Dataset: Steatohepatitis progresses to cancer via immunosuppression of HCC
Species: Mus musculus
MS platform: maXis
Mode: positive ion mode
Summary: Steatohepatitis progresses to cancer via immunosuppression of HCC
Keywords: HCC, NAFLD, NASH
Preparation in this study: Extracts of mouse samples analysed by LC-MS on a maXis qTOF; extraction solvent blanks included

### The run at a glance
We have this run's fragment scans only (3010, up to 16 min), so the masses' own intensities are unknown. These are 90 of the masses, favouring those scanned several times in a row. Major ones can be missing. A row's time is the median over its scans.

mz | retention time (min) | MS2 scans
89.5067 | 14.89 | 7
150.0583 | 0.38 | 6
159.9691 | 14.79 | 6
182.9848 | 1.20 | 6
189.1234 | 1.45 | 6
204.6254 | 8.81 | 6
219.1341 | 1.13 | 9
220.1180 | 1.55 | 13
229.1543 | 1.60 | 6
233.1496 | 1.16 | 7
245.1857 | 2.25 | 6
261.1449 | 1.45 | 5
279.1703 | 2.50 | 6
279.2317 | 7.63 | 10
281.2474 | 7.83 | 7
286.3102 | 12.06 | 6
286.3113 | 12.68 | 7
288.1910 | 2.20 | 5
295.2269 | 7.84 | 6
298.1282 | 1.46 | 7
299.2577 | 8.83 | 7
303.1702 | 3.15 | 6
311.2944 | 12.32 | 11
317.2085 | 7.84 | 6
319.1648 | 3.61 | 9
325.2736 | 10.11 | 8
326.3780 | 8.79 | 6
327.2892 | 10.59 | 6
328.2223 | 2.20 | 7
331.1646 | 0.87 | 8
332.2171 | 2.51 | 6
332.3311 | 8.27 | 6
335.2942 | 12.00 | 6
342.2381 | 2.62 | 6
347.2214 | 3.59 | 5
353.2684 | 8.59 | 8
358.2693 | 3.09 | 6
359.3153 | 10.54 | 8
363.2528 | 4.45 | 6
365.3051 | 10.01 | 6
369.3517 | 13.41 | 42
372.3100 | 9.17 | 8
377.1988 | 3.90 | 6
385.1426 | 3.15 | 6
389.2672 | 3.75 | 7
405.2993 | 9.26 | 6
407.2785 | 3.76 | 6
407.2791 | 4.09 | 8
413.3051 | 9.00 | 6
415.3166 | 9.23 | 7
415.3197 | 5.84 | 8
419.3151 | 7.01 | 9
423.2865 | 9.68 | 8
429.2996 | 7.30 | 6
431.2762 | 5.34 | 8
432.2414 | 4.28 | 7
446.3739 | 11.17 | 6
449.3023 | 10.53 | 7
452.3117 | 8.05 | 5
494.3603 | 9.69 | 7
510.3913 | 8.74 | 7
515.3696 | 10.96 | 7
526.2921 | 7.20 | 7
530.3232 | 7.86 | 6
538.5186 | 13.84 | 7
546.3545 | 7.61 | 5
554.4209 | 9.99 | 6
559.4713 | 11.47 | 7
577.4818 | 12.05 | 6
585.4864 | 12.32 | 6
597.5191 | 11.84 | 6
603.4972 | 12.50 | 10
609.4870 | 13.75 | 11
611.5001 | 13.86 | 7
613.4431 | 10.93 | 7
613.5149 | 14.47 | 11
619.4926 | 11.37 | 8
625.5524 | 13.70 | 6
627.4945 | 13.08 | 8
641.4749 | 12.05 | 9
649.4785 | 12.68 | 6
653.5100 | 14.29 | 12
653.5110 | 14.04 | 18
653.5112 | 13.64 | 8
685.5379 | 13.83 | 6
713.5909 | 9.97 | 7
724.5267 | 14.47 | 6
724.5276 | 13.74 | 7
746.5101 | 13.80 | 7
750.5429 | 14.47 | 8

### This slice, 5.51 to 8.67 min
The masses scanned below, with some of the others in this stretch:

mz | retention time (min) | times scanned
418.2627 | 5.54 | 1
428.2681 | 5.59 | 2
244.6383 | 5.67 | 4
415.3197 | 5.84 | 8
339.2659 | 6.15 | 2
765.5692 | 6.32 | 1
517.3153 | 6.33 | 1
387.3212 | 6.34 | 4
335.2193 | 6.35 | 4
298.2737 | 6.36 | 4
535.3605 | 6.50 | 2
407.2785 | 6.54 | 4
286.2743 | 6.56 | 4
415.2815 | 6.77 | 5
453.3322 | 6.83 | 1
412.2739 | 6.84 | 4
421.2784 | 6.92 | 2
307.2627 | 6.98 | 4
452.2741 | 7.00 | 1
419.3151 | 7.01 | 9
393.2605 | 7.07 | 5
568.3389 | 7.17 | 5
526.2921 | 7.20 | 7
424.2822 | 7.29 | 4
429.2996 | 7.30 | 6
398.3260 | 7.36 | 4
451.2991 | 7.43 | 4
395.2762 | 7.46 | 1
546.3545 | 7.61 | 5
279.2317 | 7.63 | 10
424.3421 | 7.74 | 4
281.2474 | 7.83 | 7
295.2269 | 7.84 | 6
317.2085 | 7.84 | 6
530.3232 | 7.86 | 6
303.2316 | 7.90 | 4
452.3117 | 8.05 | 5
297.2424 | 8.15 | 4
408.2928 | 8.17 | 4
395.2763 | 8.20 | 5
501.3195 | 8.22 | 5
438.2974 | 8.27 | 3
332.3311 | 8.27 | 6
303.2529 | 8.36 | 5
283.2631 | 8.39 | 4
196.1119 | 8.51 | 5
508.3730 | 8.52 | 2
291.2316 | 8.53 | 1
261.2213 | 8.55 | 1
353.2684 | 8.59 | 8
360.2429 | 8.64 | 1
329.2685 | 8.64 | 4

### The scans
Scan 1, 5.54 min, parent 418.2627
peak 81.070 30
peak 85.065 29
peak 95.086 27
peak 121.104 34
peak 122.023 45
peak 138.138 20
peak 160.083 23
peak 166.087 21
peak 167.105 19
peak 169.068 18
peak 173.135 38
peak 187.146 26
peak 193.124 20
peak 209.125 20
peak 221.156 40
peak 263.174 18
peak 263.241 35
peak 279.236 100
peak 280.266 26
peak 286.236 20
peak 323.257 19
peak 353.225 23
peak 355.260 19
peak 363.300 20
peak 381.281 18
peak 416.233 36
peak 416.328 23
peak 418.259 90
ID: By mass alone: 95.086 C7H11+, 85.065 C5H9O+, 81.070 C6H9+.

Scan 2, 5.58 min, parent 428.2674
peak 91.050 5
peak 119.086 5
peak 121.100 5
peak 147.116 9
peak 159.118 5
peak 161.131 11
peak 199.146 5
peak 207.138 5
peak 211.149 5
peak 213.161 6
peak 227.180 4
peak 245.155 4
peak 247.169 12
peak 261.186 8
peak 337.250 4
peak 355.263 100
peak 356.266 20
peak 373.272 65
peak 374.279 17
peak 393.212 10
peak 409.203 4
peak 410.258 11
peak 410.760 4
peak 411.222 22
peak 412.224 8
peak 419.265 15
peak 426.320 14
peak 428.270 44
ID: Losses from the precursor: H2O to 410.258. By mass alone: 147.116 C11H15+.

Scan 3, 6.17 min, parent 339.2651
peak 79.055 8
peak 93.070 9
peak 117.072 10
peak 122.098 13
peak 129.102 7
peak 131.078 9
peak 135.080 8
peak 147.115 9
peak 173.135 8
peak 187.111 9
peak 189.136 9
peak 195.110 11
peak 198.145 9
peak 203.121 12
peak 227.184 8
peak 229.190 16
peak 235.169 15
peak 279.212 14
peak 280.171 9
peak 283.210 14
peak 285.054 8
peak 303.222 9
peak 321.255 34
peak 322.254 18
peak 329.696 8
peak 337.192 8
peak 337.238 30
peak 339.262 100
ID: Losses from the precursor: H2O to 321.255. By mass alone: 129.102 C6H13N2O+, 93.070 C7H9+, 79.055 C6H7+.

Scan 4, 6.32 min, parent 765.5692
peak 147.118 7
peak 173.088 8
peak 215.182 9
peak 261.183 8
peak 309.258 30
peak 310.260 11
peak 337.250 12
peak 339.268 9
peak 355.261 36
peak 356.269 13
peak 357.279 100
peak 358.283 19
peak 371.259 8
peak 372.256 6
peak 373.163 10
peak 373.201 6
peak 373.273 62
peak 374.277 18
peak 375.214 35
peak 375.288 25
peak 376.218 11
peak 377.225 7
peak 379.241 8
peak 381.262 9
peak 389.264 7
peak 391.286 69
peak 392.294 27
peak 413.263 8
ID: Assigned product ions: 375.288 C24H39O3+, 373.273 C24H37O3+, 357.279 C24H37O2+, 309.258 C23H33+. Tentative composition C48H77O7+.

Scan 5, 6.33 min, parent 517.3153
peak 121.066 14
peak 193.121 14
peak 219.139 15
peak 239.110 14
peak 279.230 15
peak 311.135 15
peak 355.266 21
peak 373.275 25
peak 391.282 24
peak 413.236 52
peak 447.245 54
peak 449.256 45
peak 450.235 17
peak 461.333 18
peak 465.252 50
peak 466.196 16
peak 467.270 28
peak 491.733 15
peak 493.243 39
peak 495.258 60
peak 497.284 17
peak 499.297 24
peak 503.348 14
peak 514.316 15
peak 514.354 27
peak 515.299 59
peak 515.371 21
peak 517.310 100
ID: Not annotated.

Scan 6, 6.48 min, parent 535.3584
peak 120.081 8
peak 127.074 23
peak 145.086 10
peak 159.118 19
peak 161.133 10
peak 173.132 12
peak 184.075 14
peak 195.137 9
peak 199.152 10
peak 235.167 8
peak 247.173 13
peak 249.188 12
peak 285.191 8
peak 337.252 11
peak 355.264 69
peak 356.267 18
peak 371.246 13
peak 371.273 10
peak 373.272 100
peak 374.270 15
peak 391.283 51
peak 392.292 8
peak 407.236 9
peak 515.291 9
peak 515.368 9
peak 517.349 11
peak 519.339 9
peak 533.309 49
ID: Losses from the precursor: H2O to 517.349. By mass alone: 173.132 C13H17+, 145.086 C7H13O3+, 120.081 C8H10N+.

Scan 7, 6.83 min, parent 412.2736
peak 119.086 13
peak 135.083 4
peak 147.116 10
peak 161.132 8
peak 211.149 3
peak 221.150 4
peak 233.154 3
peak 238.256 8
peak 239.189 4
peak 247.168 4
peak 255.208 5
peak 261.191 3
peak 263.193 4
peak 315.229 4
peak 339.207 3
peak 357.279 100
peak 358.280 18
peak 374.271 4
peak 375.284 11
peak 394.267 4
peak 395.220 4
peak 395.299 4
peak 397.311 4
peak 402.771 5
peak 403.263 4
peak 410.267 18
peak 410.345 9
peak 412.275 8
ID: By mass alone: 147.116 C11H15+, 119.086 C9H11+.

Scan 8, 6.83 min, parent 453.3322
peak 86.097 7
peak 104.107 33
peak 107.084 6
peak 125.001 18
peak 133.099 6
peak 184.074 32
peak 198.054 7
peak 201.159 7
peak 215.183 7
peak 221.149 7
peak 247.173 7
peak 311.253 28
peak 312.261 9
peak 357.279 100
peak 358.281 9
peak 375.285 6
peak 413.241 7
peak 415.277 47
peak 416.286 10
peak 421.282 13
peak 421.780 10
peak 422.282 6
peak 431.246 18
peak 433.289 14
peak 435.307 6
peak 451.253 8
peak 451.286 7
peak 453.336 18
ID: By mass alone: 104.107 C5H14NO+, 86.097 C5H12N+. Often a marker: 104.107 (choline); isomers are possible.

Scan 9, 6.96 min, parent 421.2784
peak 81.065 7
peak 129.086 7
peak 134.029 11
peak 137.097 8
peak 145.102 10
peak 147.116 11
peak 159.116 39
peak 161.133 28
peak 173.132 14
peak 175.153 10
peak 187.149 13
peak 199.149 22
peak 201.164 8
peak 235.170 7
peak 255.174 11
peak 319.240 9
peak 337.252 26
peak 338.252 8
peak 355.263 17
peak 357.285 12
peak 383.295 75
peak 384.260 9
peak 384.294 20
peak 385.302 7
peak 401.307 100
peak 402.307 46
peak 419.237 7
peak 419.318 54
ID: By mass alone: 161.133 C12H17+, 159.116 C12H15+, 147.116 C11H15+.

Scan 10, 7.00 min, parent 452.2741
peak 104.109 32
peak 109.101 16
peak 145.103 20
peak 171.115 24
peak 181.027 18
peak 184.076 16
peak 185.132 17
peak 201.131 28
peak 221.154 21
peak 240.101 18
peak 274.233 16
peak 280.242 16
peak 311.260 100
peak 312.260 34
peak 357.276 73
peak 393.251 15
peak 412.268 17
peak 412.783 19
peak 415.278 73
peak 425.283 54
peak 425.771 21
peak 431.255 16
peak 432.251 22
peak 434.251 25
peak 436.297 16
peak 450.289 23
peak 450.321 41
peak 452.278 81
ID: By mass alone: 109.101 C8H13+.

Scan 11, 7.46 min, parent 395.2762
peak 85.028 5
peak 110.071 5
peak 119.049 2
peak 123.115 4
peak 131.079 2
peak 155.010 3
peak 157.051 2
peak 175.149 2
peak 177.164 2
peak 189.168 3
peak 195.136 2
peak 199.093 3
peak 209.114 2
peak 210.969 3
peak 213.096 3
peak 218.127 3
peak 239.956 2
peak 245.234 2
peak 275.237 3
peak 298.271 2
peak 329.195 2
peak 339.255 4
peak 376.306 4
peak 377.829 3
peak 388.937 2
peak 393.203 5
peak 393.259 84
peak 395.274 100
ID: By mass alone: 110.071 C5H8N3+, 85.028 C4H5O2+.

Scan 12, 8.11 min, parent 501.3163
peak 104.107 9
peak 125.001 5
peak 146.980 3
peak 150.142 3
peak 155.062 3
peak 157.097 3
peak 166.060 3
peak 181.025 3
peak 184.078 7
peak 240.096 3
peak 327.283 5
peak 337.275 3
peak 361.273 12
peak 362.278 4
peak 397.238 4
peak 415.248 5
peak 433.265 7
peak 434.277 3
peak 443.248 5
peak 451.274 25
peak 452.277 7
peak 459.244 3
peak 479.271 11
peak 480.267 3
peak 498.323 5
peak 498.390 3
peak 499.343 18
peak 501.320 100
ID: By mass alone: 166.060 C7H8N3O2+, 157.097 C7H13N2O2+, 104.107 C5H14NO+. Often a marker: 104.107 (choline); isomers are possible.

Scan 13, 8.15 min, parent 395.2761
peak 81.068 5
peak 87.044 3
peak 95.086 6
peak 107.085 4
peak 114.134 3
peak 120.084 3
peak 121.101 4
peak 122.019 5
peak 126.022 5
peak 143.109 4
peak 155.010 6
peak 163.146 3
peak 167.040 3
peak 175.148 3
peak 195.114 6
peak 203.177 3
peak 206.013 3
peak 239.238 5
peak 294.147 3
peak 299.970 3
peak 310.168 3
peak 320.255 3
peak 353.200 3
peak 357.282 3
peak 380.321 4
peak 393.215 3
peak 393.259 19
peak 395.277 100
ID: By mass alone: 121.101 C9H13+, 95.086 C7H11+, 87.044 C4H7O2+.

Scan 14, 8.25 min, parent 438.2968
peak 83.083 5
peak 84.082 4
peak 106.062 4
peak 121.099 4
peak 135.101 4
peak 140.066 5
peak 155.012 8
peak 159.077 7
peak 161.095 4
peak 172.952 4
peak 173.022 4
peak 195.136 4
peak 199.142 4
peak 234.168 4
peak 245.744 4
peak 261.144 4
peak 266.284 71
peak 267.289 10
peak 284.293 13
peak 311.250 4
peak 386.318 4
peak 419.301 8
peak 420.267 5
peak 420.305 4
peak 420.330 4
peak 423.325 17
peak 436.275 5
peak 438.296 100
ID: Assigned ions: 266.284 C18H36N+, 161.095 C11H13O+, 135.101 C6H15O3+. Probably LPE O-16:1, C21H44NO6P, as [M+H]+.

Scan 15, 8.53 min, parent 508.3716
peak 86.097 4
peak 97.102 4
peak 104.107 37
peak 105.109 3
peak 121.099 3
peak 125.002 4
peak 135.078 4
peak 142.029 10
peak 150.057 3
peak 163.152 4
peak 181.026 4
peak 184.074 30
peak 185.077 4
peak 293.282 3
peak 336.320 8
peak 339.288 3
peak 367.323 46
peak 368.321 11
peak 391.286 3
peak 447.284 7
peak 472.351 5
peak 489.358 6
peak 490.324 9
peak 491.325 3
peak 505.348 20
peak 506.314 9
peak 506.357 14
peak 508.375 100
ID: By mass alone: 104.107 C5H14NO+, 86.097 C5H12N+. Often a marker: 104.107 (choline); isomers are possible.

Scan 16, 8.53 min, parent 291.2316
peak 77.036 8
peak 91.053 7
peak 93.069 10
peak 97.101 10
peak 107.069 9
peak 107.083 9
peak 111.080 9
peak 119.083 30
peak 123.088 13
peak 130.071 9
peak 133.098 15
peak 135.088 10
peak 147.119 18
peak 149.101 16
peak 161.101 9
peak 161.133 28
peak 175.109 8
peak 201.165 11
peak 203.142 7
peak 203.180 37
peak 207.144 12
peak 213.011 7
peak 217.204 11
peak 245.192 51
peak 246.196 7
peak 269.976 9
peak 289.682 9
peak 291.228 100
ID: By mass alone: 97.101 C7H13+.

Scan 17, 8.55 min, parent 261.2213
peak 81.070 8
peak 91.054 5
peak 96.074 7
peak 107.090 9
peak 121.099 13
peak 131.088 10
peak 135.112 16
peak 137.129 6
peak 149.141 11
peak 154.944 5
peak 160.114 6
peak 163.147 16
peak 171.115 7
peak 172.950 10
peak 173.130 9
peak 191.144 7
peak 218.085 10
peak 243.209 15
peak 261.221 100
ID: Assigned ions: 91.054 C7H7+, 81.070 C6H9+. Composition C18H29O+; not identified further. May be an in-source fragment.

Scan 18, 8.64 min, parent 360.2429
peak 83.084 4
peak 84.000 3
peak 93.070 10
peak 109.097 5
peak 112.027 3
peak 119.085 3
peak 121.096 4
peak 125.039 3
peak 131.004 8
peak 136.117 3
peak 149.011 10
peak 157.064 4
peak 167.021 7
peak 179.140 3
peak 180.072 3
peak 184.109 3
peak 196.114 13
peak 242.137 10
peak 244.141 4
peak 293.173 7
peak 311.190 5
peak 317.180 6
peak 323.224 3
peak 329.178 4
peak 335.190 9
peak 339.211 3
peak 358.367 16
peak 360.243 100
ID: By mass alone: 119.085 C9H11+, 93.070 C7H9+.

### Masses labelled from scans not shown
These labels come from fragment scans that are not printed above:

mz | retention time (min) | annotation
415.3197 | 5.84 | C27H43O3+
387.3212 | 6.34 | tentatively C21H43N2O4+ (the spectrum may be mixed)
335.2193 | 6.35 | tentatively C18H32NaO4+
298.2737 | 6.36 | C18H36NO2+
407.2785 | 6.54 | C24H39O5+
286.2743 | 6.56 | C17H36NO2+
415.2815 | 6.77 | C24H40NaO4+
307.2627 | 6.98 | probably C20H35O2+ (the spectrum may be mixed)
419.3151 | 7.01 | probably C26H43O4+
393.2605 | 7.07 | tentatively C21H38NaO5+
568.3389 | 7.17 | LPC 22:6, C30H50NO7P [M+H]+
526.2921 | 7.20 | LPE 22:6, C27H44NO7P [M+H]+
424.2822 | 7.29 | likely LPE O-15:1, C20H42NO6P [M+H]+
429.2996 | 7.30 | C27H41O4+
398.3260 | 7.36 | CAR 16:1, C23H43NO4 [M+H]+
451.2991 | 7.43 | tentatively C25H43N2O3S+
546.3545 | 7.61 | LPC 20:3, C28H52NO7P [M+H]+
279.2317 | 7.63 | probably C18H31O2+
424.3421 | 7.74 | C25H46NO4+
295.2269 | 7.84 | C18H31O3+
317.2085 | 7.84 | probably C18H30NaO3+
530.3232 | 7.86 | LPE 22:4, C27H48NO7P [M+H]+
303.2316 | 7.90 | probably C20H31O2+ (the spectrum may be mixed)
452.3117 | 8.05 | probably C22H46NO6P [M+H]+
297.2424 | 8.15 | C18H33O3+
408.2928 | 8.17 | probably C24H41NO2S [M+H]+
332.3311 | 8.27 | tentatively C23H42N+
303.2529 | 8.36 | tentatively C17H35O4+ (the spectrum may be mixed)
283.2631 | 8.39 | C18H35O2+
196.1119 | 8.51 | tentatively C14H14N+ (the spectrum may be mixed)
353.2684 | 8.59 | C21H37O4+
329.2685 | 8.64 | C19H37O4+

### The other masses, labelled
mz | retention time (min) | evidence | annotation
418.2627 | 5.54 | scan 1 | unknown
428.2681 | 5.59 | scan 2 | unknown
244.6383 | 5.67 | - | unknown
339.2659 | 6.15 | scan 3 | unknown
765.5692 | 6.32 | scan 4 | tentatively C48H77O7+
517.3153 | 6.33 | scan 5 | unknown
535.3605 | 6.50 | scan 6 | unknown
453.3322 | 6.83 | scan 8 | unknown
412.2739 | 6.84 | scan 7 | unknown
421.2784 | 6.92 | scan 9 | unknown
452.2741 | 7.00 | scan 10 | unknown
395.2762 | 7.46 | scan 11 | unknown
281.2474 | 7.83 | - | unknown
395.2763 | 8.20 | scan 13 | unknown
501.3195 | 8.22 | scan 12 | unknown
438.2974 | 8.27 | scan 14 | likely LPE O-16:1, C21H44NO6P [M+H]+
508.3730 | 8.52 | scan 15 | unknown
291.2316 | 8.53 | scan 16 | unknown
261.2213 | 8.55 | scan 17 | probably C18H29O+
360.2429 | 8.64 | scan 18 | unknown